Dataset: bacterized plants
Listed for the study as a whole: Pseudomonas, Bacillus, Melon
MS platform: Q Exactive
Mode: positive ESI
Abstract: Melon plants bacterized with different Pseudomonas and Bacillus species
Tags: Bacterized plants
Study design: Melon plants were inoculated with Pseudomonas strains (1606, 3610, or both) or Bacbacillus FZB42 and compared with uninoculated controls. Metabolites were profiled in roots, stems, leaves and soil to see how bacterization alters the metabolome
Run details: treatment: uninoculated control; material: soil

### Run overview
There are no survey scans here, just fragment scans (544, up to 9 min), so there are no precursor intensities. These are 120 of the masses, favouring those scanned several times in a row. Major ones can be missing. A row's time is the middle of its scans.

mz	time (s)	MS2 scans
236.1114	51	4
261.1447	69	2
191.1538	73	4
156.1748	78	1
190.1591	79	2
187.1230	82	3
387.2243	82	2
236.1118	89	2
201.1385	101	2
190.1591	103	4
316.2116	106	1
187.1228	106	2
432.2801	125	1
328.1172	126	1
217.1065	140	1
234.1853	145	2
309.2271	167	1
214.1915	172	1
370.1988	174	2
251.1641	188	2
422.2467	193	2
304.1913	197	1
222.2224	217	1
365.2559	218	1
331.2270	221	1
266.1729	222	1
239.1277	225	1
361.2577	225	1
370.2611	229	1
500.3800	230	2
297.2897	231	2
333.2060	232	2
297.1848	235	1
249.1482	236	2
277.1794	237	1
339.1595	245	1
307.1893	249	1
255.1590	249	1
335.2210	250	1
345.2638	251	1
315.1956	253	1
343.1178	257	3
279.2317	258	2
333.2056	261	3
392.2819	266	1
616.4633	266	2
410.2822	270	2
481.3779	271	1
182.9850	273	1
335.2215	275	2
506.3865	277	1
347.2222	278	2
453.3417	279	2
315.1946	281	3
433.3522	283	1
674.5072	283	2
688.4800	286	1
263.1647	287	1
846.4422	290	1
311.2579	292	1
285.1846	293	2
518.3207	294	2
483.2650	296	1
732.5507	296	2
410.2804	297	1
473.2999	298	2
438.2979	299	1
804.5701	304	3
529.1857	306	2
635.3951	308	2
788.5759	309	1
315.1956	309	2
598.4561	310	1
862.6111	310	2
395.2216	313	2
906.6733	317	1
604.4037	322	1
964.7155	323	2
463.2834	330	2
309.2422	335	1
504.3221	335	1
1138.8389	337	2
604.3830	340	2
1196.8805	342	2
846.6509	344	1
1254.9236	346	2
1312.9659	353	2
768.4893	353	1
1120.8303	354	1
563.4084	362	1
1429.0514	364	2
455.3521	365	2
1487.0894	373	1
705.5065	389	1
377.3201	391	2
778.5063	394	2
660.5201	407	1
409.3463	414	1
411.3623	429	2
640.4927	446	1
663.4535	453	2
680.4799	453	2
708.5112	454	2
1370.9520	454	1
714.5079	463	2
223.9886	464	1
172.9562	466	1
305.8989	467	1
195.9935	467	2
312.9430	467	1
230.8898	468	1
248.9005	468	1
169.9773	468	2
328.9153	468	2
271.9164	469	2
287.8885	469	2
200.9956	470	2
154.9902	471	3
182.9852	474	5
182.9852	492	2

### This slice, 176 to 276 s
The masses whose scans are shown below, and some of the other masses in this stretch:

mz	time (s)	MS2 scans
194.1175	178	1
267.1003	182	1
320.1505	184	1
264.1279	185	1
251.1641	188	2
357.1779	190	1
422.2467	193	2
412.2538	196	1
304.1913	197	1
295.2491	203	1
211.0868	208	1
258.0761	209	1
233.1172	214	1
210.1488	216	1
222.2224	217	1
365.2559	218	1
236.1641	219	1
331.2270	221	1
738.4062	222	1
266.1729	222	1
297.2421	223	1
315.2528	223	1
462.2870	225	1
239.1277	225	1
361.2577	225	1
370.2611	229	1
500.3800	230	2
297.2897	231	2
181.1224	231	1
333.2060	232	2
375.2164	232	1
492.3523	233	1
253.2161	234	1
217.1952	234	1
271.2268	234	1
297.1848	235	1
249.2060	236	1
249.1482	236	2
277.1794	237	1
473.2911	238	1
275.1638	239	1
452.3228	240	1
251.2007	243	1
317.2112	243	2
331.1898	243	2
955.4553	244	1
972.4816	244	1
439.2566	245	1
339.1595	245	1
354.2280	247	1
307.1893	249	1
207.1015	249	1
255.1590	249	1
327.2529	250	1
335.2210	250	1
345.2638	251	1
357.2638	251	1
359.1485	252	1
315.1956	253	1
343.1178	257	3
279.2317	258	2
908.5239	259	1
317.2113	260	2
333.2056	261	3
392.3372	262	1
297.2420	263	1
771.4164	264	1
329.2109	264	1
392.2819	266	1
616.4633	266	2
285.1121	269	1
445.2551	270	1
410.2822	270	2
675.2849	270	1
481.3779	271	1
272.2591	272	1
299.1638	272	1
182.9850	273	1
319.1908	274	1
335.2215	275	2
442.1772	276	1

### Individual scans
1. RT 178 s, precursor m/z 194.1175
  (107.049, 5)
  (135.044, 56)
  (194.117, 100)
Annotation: Composition C11H16NO2+; not identified further. (p = 0.99).
Peak assignments:
- 194.117 C11H16NO2+ (precursor)
- 135.044 C8H7O2+ loss of C3H9N
- 107.049 C7H7O+ loss of C4H9NO

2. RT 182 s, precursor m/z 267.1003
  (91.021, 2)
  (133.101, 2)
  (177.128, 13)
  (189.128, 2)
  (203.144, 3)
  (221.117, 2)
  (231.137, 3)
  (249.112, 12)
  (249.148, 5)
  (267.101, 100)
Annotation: Small ions: 133.101 C10H13+. No confident formula. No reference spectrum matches.

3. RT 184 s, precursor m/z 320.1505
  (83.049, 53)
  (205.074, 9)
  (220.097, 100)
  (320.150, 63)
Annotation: Ranked ion formulas (unconfirmed): C17H22NO5+, score 0.84. Top candidate: [M+H]+ of C17H21NO5. Under C17H22NO5+: fragment formulas: 220.097 C12H14NO3+, 83.049 C5H7O+. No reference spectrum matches.

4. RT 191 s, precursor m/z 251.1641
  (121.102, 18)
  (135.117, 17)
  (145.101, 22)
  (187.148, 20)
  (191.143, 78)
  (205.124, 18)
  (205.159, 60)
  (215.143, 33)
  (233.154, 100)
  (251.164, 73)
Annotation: Ion C15H23O3+, likely [M+H]+ of C15H22O3; structure open. (p = 0.90).
Peak assignments:
- 251.164 C15H23O3+ (precursor)
- 233.154 C15H21O2+ loss of H2O
- 215.143 C15H19O+ loss of 2 H2O
- 205.159 C14H21O+ loss of CH2O2
- 205.124 C13H17O2+ loss of C2H6O
- 191.143 C13H19O+ loss of C2H4O2
- 187.148 C14H19+ loss of CH2O2 + H2O
- 145.101 C11H13+ loss of C4H10O3
- 135.117 C10H15+ loss of C5H8O3
- 121.102 C9H13+ loss of C6H10O3

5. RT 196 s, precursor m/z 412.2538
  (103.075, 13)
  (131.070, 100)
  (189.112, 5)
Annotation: Ion C18H38NO9+, likely [M+NH4]+ of C18H34O9; structure open. (p = 0.84).
Peak assignments:
- 189.112 C9H17O4+
- 131.070 C6H11O3+
- 103.075 C5H11O2+

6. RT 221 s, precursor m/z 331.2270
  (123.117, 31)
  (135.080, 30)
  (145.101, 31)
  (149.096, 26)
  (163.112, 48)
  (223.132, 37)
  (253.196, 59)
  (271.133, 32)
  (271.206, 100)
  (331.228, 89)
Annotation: Composition C21H31O3+; not identified further. (p = 1.00).
Peak assignments:
- 331.228 C21H31O3+ (precursor)
- 271.206 C19H27O+ loss of C2H4O2
- 253.196 C19H25+ loss of C2H6O3
- 223.132 C13H19O3+ loss of C8H12
- 163.112 C11H15O+ loss of C10H16O2
- 149.096 C10H13O+ loss of C11H18O2
- 145.101 C11H13+ loss of C10H18O3
- 135.080 C9H11O+ loss of C12H20O2
- 123.117 C9H15+

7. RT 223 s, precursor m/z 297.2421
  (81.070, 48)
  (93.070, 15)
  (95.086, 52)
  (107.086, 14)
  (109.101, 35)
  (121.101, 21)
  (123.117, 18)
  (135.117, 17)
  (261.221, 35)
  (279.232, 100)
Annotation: Composition C18H33O3+; not identified further. (p = 1.00).
Peak assignments:
- 279.232 C18H31O2+ loss of H2O
- 261.221 C18H29O+ loss of 2 H2O
- 135.117 C10H15+ loss of C8H18O3
- 123.117 C9H15+ loss of C9H18O3
- 121.101 C9H13+ loss of C9H20O3
- 109.101 C8H13+ loss of C10H20O3
- 107.086 C8H11+ loss of C10H22O3
- 95.086 C7H11+
- 93.070 C7H9+
- 81.070 C6H9+

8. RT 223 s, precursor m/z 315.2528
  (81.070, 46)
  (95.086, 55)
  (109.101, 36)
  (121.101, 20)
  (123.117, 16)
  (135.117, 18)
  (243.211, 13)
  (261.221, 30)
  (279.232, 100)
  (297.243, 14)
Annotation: Ion C18H35O4+, likely [M+H]+ of C18H34O4; structure open. (p = 0.82).
Peak assignments:
- 297.243 C18H33O3+ loss of H2O
- 279.232 C18H31O2+ loss of 2 H2O
- 261.221 C18H29O+ loss of 3 H2O
- 243.211 C18H27+
- 135.117 C10H15+
- 123.117 C9H15+ loss of C9H20O4
- 121.101 C9H13+
- 109.101 C8H13+
- 95.086 C7H11+
- 81.070 C6H9+
Possible structures for C18H34O4 [M+H]+ (probability):
- 18-hydroxy-(9,10)-epoxy-octadecanoate, O=C(O)CCCCCCCC1OC1CCCCCCCCO 0.10
- something else 0.90

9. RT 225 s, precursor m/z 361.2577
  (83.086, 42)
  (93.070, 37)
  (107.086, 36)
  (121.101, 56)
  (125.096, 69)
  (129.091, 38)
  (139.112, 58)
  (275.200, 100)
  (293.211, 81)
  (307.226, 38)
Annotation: Ion C19H37O6+, likely [M+H]+ of C19H36O6; structure open. (p = 0.97).
Peak assignments:
- 307.226 C19H31O3+ loss of 3 H2O
- 293.211 C18H29O3+
- 275.200 C18H27O2+
- 139.112 C9H15O+
- 129.091 C7H13O2+
- 125.096 C8H13O+
- 121.101 C9H13+
- 107.086 C8H11+
- 93.070 C7H9+
- 83.086 C6H11+

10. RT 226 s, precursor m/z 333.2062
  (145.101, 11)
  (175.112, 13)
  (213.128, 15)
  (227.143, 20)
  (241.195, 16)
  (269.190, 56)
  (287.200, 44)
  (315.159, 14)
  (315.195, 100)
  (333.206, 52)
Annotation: Composition C20H29O4+; not identified further. (p = 1.00).
Peak assignments:
- 333.206 C20H29O4+ (precursor)
- 315.195 C20H27O3+ loss of H2O
- 287.200 C19H27O2+ loss of CH2O2
- 269.190 C19H25O+ loss of CH2O2 + H2O
- 241.195 C18H25+ loss of C2H4O4
- 227.143 C16H19O+ loss of C4H10O3
- 213.128 C15H17O+ loss of C5H12O3
- 175.112 C12H15O+ loss of C8H14O3
- 145.101 C11H13+ loss of C9H16O4

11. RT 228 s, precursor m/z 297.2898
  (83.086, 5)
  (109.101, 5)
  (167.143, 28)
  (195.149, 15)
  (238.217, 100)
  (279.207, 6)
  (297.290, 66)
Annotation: Composition C18H37N2O+; not identified further. (p = 1.00).
Peak assignments:
- 297.290 C18H37N2O+ (precursor)
- 238.217 C15H28NO+ loss of C3H9N
- 167.143 C11H19O+ loss of C7H18N2
- 109.101 C8H13+ loss of C10H24N2O
- 83.086 C6H11+

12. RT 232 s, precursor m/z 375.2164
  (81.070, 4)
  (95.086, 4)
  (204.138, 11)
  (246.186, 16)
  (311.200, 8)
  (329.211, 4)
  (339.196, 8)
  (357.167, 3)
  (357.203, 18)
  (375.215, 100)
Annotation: Composition C22H31O5+; not identified further.

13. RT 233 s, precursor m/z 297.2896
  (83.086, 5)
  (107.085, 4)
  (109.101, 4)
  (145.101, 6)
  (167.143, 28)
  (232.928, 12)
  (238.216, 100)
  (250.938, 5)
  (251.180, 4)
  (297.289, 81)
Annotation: Composition C18H37N2O+; not identified further. (p = 1.00).
Peak assignments:
- 297.289 C18H37N2O+ (precursor)
- 238.216 C15H28NO+ loss of C3H9N
- 167.143 C11H19O+ loss of C7H18N2
- 145.101 C11H13+
- 109.101 C8H13+ loss of C10H24N2O
- 107.085 C8H11+
- 83.086 C6H11+

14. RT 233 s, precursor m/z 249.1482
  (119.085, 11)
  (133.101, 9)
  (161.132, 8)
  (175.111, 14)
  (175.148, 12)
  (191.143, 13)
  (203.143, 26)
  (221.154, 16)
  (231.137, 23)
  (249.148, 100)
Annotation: Ion C15H21O3+, likely [M+H]+ of C15H20O3; structure open. (p = 0.82).
Peak assignments:
- 249.148 C15H21O3+ (precursor)
- 231.137 C15H19O2+ loss of H2O
- 221.154 C14H21O2+ loss of CO
- 203.143 C14H19O+ loss of CH2O2
- 191.143 C13H19O+ loss of C2H2O2
- 175.148 C13H19+ loss of C2H2O3
- 175.111 C12H15O+ loss of C3H6O2
- 161.132 C12H17+ loss of C3H4O3
- 133.101 C10H13+ loss of C5H8O3
- 119.085 C9H11+ loss of C6H10O3

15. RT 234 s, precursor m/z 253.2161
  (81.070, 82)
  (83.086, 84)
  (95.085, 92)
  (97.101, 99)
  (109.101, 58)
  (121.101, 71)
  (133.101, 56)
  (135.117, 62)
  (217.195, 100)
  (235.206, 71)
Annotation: Composition C16H29O2+; not identified further. (p = 1.00).
Peak assignments:
- 235.206 C16H27O+ loss of H2O
- 217.195 C16H25+ loss of 2 H2O
- 135.117 C10H15+ loss of C6H14O2
- 133.101 C10H13+
- 121.101 C9H13+ loss of C7H16O2
- 109.101 C8H13+ loss of C8H16O2
- 97.101 C7H13+ loss of C9H16O2
- 95.085 C7H11+ loss of C9H18O2
- 83.086 C6H11+ loss of C10H18O2
- 81.070 C6H9+ loss of C10H20O2

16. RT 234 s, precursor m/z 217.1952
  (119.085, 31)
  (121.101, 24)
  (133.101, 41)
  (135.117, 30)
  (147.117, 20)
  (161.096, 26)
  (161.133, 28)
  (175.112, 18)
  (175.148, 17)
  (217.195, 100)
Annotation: Composition C16H25+; not identified further. (p = 1.00).
Peak assignments:
- 217.195 C16H25+ (precursor)
- 175.148 C13H19+ loss of C3H6
- 161.133 C12H17+ loss of C4H8
- 147.117 C11H15+ loss of C5H10
- 135.117 C10H15+ loss of C6H10
- 133.101 C10H13+ loss of C6H12
- 121.101 C9H13+ loss of C7H12
- 119.085 C9H11+ loss of C7H14

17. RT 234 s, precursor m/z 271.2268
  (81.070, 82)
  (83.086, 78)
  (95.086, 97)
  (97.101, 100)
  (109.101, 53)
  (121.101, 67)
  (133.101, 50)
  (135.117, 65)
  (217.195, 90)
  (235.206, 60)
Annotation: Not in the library, but it fragments like 12-Hydroxy lauric acid (O=C(O)CCCCCCCCCCCO) offset by +54.0470 = +C4H6. Ion C16H31O3+, neutral C16H30O3. The formula is firmer than the structure.
Peak assignments:
- 235.206 C16H27O+ loss of 2 H2O
- 217.195 C16H25+ loss of 3 H2O
- 135.117 C10H15+
- 133.101 C10H13+
- 121.101 C9H13+
- 109.101 C8H13+ loss of C8H18O3
- 97.101 C7H13+ loss of C9H18O3
- 95.086 C7H11+ loss of C9H20O3
- 83.086 C6H11+ loss of C10H20O3
- 81.070 C6H9+ loss of C10H22O3

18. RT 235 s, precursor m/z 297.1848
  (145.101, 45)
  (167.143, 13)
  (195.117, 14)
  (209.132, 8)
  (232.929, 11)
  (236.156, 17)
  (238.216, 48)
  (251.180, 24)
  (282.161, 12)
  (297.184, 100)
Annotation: Composition C20H25O2+; not identified further. (p = 1.00).
Peak assignments:
- 297.184 C20H25O2+ (precursor)
- 282.161 C19H22O2+•
- 251.180 C19H23+ loss of CH2O2
- 236.156 C18H20+•
- 209.132 C16H17+ loss of C4H8O2
- 195.117 C15H15+ loss of C5H10O2
- 167.143 C11H19O+ loss of C9H6O
- 145.101 C11H13+ loss of C9H12O2

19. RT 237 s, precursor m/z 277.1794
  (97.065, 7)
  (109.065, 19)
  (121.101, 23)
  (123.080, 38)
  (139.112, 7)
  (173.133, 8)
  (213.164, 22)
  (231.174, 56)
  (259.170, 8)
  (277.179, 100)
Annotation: [M+H]+ of C17H24O3; best candidate, uncertain: 13-Keto-8(14)-Podocarpen-18-oic acid, CC1(C(=O)O)CCCC2(C)C3CCC(=O)C=C3CCC12. (p = 0.61).
Peak assignments:
- 277.179 C17H25O3+ (precursor)
- 259.170 C17H23O2+ loss of H2O
- 231.174 C16H23O+ loss of CH2O2
- 213.164 C16H21+ loss of CH2O2 + H2O
- 173.133 C13H17+ loss of C4H8O3
- 139.112 C9H15O+ loss of C8H10O2
- 123.080 C8H11O+ loss of C9H14O2
- 121.101 C9H13+ loss of C8H12O3
- 109.065 C7H9O+ loss of C10H16O2
- 97.065 C6H9O+ loss of C11H16O2
Possible structures for C17H24O3 [M+H]+ (probability):
- 13-Keto-8(14)-Podocarpen-18-oic acid, CC1(C(=O)O)CCCC2(C)C3CCC(=O)C=C3CCC12 0.61
- CC1(C(=O)O)CCC2C(CCC3=CC(=O)CCC32C)C1 0.04
- CC(C)=C1CC(C)(C(=O)O)C23CCCC12CC(=O)CC3 0.03
- something else 0.32

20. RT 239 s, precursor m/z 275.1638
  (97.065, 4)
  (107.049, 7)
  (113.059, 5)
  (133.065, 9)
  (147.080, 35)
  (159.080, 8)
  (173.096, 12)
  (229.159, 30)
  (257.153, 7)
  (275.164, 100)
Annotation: [M+H]+ of C17H22O3; best candidate, uncertain: Podocarpic acid, CC1(C(=O)O)CCCC2(C)c3cc(O)ccc3CCC12. (p = 0.62).
Peak assignments:
- 275.164 C17H23O3+ (precursor)
- 257.153 C17H21O2+ loss of H2O
- 229.159 C16H21O+ loss of CH2O2
- 173.096 C12H13O+ loss of C5H10O2
- 159.080 C11H11O+ loss of C6H12O2
- 147.080 C10H11O+ loss of C7H12O2
- 133.065 C9H9O+ loss of C8H14O2
- 113.059 C6H9O2+ loss of C11H14O
- 107.049 C7H7O+ loss of C10H16O2
- 97.065 C6H9O+ loss of C11H14O2
Possible structures for C17H22O3 [M+H]+ (probability):
- Podocarpic acid, CC1(C(=O)O)CCCC2(C)c3cc(O)ccc3CCC12 0.62
- 13-Hydroxy-8,11,13-podocarpatrien-18-oic acid, CC1(C(=O)O)CCCC2(C)c3ccc(O)cc3CCC12 0.09
- CC12CCC(=O)C=C1CCC1C2=CCCC1(C)C(=O)O 0.07
- something else 0.22

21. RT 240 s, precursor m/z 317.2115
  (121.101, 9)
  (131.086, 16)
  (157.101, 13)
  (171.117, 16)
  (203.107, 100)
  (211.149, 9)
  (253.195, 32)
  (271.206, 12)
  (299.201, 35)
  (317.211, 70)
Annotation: Ion C20H29O3+, likely [M+H]+ of C20H28O3; structure open. (p = 0.78).
Peak assignments:
- 317.211 C20H29O3+ (precursor)
- 299.201 C20H27O2+ loss of H2O
- 271.206 C19H27O+ loss of CH2O2
- 253.195 C19H25+ loss of CH2O2 + H2O
- 211.149 C16H19+ loss of C4H10O3
- 203.107 C13H15O2+ loss of C7H14O
- 171.117 C13H15+ loss of C7H14O3
- 157.101 C12H13+ loss of C8H16O3
- 131.086 C10H11+ loss of C10H18O3
- 121.101 C9H13+ loss of C11H16O3
Possible structures for C20H28O3 [M+H]+ (probability):
- CC(C)(O)c1ccc2c(c1)CCC1C(C)(C(=O)O)CCCC21C 0.23
- 15,18-Dihydroxyabieta-8,11,13-trien-7-one, CC(C)(O)c1ccc2c(c1)C(=O)CC1C(C)(CO)CCCC21C 0.14
- something else 0.63

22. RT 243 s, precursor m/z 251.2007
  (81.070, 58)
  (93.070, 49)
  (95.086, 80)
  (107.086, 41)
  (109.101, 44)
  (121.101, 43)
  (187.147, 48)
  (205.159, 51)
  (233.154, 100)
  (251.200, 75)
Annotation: Composition C16H27O2+; not identified further. (p = 1.00).
Peak assignments:
- 251.200 C16H27O2+ (precursor)
- 205.159 C14H21O+ loss of C2H6O
- 187.147 C14H19+
- 121.101 C9H13+ loss of C7H14O2
- 109.101 C8H13+ loss of C8H14O2
- 107.086 C8H11+ loss of C8H16O2
- 95.086 C7H11+ loss of C9H16O2
- 93.070 C7H9+ loss of C9H18O2
- 81.070 C6H9+ loss of C10H18O2

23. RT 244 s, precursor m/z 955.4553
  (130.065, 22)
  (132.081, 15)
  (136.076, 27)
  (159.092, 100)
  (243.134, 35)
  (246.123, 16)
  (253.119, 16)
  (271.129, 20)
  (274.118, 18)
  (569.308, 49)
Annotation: Ion C49H63N8O12+, likely [M+H]+ of C49H62N8O12; structure open. (p = 0.82).
Peak assignments:
- 274.118 C14H16N3O3+
- 246.123 C13H16N3O2+
- 159.092 C10H11N2+
- 136.076 C8H10NO+
- 132.081 C9H10N+
- 130.065 C9H8N+

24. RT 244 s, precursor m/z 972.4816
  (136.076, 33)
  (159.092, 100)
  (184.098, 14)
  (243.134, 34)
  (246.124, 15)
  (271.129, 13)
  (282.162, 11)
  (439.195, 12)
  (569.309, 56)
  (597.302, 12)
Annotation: Comes out with scan 23, and together they fit one molecule, C49H62N8O12, as [M+H]+ there and [M+NH4]+ here. So this ion is probably C49H66N9O12+.
Peak assignments:
- 246.124 C13H16N3O2+
- 184.098 C9H14NO3+
- 159.092 C10H11N2+
- 136.076 C8H10NO+

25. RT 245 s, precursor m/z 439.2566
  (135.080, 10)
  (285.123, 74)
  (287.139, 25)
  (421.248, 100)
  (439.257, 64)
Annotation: Precursor loses H2O to 421.248. Ranked ion formulas (unconfirmed): C26H35N2O4+, score 0.32; C24H36N2NaO4+, score 0.14. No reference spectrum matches.

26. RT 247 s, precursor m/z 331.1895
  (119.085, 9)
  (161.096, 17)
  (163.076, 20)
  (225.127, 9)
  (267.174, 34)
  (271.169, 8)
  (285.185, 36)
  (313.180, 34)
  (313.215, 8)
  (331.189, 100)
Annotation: Ion C20H27O4+, likely [M+H]+ of C20H26O4; structure open. (p = 0.82).
Peak assignments:
- 331.189 C20H27O4+ (precursor)
- 313.180 C20H25O3+ loss of H2O
- 285.185 C19H25O2+ loss of CH2O2
- 271.169 C18H23O2+ loss of C2H4O2
- 267.174 C19H23O+ loss of CH2O2 + H2O
- 225.127 C16H17O+ loss of C4H10O3
- 163.076 C10H11O2+ loss of C10H16O2
- 161.096 C11H13O+ loss of C9H14O3
- 119.085 C9H11+

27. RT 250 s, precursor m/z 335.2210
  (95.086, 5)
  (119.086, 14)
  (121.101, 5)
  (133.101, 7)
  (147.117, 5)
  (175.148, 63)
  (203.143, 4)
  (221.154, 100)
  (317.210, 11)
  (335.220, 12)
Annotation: Level 3: related to the [M+H]+ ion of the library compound, CC(C(=O)O)=C1CCC2(C)CCC(O)C(C)C2C1=O, with +C5H8 (+68.0626 Da). Likely C20H30O4, observed as [M+H]+. The formula is firmer than the structure.
Peak assignments:
- 335.220 C20H31O4+ (precursor)
- 317.210 C20H29O3+ loss of H2O
- 221.154 C14H21O2+ loss of C6H10O2
- 203.143 C14H19O+ loss of C6H12O3
- 175.148 C13H19+ loss of C7H12O4
- 147.117 C11H15+ loss of C9H16O4
- 133.101 C10H13+
- 121.101 C9H13+
- 119.086 C9H11+
- 95.086 C7H11+

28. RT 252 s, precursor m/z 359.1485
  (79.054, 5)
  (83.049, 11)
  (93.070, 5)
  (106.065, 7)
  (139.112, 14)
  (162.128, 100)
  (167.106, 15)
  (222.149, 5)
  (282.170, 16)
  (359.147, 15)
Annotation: Small ions: 162.128 C11H16N+, 106.065 C7H8N+, 93.070 C7H9+. No confident formula. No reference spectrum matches.

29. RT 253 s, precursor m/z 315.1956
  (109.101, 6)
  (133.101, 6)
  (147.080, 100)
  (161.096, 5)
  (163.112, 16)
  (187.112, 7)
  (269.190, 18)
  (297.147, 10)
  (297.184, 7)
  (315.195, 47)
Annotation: Composition C20H27O3+; not identified further. (p = 1.00).
Peak assignments:
- 315.195 C20H27O3+ (precursor)
- 297.184 C20H25O2+ loss of H2O
- 269.190 C19H25O+ loss of CH2O2
- 187.112 C13H15O+ loss of C7H12O2
- 163.112 C11H15O+ loss of C9H12O2
- 161.096 C11H13O+ loss of C9H14O2
- 147.080 C10H11O+ loss of C10H16O2
- 133.101 C10H13+ loss of C10H14O3
- 109.101 C8H13+

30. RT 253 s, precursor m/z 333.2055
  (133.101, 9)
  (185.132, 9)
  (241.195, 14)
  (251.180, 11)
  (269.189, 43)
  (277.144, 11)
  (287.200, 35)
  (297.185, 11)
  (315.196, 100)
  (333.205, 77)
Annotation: Ion formula probably C20H29O4+. (p = 0.80).
Peak assignments:
- 333.205 C20H29O4+ (precursor)
- 315.196 C20H27O3+ loss of H2O
- 297.185 C20H25O2+ loss of 2 H2O
- 287.200 C19H27O2+ loss of CH2O2
- 277.144 C16H21O4+ loss of C4H8
- 269.189 C19H25O+ loss of CH2O2 + H2O
- 251.180 C19H23+
- 241.195 C18H25+ loss of C2H4O4
- 185.132 C14H17+ loss of C6H12O4
- 133.101 C10H13+

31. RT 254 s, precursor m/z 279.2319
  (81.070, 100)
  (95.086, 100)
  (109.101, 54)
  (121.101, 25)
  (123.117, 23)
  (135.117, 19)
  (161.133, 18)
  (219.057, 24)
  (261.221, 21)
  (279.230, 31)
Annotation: Composition C18H31O2+; not identified further. (p = 1.00). Class: Fatty Acyls.
Peak assignments:
- 279.230 C18H31O2+ (precursor)
- 261.221 C18H29O+ loss of H2O
- 161.133 C12H17+ loss of C6H14O2
- 135.117 C10H15+ loss of C8H16O2
- 123.117 C9H15+ loss of C9H16O2
- 121.101 C9H13+ loss of C9H18O2
- 109.101 C8H13+ loss of C10H18O2
- 95.086 C7H11+ loss of C11H20O2
- 81.070 C6H9+ loss of C12H22O2

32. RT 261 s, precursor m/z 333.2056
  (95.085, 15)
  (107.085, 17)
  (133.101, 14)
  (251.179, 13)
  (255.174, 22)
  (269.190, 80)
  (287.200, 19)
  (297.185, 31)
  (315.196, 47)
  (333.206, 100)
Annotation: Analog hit: 12,15-dihydroxy-7-methyl-8-oxabicyclo[11.3.0]hexadeca-2,10-dien-9-one | CC1CCCC=CC2CC(O)CC2C(O)C=CC(=O)O1 | [M+H-H2O]+ | delta +70.0419 | +C4H6O. That gives C20H29O4+. Treat the relationship as a lead only.
Peak assignments:
- 333.206 C20H29O4+ (precursor)
- 315.196 C20H27O3+ loss of H2O
- 297.185 C20H25O2+ loss of 2 H2O
- 287.200 C19H27O2+ loss of CH2O2
- 269.190 C19H25O+ loss of CH2O2 + H2O
- 255.174 C18H23O+ loss of C2H6O3
- 133.101 C10H13+
- 107.085 C8H11+
- 95.085 C7H11+

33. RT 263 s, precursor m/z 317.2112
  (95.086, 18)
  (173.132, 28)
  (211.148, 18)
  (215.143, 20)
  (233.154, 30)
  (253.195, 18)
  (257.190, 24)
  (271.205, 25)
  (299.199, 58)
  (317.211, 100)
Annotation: Composition C20H29O3+; not identified further. (p = 1.00).
Peak assignments:
- 317.211 C20H29O3+ (precursor)
- 299.199 C20H27O2+ loss of H2O
- 271.205 C19H27O+ loss of CH2O2
- 257.190 C18H25O+ loss of C2H4O2
- 253.195 C19H25+ loss of CH2O2 + H2O
- 233.154 C15H21O2+ loss of C5H8O
- 215.143 C15H19O+ loss of C5H10O2
- 211.148 C16H19+ loss of C4H10O3
- 173.132 C13H17+ loss of C7H12O3
- 95.086 C7H11+

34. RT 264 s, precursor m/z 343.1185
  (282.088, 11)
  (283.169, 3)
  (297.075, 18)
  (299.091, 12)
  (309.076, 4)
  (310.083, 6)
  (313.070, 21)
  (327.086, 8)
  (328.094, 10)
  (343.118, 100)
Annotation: Ion C19H19O6+, likely [M+H]+ of C19H18O6; structure open. (p = 0.99). Class: Flavonoids.
Peak assignments:
- 343.118 C19H19O6+ (precursor)
- 328.094 C18H16O6+•
- 327.086 C18H15O6+ loss of CH4
- 313.070 C17H13O6+ loss of C2H6
- 310.083 C18H14O5+•
- 309.076 C18H13O5+
- 299.091 C17H15O5+ loss of C2H4O
- 297.075 C17H13O5+ loss of C2H6O
- 282.088 C17H14O4+•
Possible structures for C19H18O6 [M+H]+ (probability):
- zapotin, COc1cccc(OC)c1-c1cc(=O)c2c(OC)c(OC)ccc2o1 0.11
- something else 0.89

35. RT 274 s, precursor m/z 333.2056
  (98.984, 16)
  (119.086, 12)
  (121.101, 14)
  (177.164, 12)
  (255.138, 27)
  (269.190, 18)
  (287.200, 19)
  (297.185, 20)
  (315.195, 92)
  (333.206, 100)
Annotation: Ion C20H29O4+, likely [M+H]+ of C20H28O4; structure open. (p = 0.82).
Peak assignments:
- 333.206 C20H29O4+ (precursor)
- 315.195 C20H27O3+ loss of H2O
- 297.185 C20H25O2+ loss of 2 H2O
- 287.200 C19H27O2+ loss of CH2O2
- 269.190 C19H25O+ loss of CH2O2 + H2O
- 255.138 C17H19O2+
- 177.164 C13H21+ loss of C7H8O4
- 121.101 C9H13+
- 119.086 C9H11+

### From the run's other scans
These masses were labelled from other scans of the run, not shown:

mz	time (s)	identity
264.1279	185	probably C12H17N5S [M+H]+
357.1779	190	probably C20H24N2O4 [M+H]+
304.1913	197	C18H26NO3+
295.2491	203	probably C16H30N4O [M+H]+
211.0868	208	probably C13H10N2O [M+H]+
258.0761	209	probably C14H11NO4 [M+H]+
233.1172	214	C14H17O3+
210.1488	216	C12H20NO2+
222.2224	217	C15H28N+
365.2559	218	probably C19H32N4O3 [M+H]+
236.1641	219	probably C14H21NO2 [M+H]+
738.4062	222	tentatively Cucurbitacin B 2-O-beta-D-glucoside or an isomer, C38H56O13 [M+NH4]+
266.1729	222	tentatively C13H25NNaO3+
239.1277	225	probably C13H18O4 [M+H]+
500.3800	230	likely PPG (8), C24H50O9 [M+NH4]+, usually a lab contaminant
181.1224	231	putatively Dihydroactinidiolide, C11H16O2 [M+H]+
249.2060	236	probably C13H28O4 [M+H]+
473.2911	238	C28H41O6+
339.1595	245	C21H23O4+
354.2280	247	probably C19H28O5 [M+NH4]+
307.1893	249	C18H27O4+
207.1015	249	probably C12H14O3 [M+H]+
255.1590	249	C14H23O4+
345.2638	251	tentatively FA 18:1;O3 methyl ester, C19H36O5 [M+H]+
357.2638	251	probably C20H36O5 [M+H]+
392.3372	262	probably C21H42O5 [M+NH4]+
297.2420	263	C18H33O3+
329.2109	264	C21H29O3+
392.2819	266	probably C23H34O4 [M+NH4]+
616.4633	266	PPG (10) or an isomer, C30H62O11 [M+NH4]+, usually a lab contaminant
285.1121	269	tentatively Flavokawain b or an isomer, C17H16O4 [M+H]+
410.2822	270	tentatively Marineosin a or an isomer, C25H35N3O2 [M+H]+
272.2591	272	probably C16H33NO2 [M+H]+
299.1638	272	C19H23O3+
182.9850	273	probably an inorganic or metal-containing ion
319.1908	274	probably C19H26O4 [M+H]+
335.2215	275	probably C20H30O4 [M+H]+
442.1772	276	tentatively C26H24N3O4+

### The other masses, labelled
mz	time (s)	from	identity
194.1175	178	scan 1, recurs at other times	C11H16NO2+ (perhaps background, or a peak's tail)
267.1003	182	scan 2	unlabelled
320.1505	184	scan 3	unlabelled
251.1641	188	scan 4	probably C15H22O3 [M+H]+
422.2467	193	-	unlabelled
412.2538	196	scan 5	probably C18H34O9 [M+NH4]+
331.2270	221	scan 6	C21H31O3+
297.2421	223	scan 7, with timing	probably [M+H-H2O]+ of the molecule that gives 315.2528 (C18H34O4)
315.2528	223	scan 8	probably C18H34O4 [M+H]+
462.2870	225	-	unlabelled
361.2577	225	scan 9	probably C19H36O6 [M+H]+
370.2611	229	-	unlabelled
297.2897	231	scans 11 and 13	C18H37N2O+
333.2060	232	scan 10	C20H29O4+
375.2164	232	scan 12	probably C22H31O5+
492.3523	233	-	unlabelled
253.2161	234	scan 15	C16H29O2+
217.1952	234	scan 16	C16H25+
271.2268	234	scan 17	C16H31O3+
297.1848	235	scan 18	C20H25O2+
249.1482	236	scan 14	probably C15H20O3 [M+H]+
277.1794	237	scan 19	tentatively 13-Keto-8(14)-Podocarpen-18-oic acid, C17H24O3 [M+H]+
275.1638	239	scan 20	tentatively Podocarpic acid, C17H22O3 [M+H]+
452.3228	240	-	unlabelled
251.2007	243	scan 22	C16H27O2+
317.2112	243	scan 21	probably C20H28O3 [M+H]+
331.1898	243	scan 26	probably C20H26O4 [M+H]+
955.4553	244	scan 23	probably C49H62N8O12 [M+H]+
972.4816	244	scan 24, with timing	probably [M+NH4]+ of the molecule that gives 955.4553 (C49H62N8O12)
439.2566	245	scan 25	unlabelled
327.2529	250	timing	probably [M+H-H2O]+ of the molecule that gives 345.2638 (tentatively FA 18:1;O3 methyl ester)
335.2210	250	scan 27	probably C20H30O4 [M+H]+
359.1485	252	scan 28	unlabelled
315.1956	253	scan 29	C20H27O3+
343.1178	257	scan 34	probably C19H18O6 [M+H]+
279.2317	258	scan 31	C18H31O2+
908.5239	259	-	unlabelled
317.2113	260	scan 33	C20H29O3+
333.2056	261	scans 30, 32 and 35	probably C20H28O4 [M+H]+
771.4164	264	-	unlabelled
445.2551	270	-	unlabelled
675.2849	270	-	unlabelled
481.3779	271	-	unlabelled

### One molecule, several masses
- At 223 s, 2 masses probably come from one molecule, C18H34O4: 315.2528 [M+H]+ and 297.2421 [M+H-H2O]+.
- At 244 s, 2 masses probably come from one molecule, C49H62N8O12: 955.4553 [M+H]+ and 972.4816 [M+NH4]+.
- At 251 s, 2 masses probably come from one molecule, tentatively FA 18:1;O3 methyl ester (C19H36O5): 345.2638 [M+H]+ and 327.2529 [M+H-H2O]+.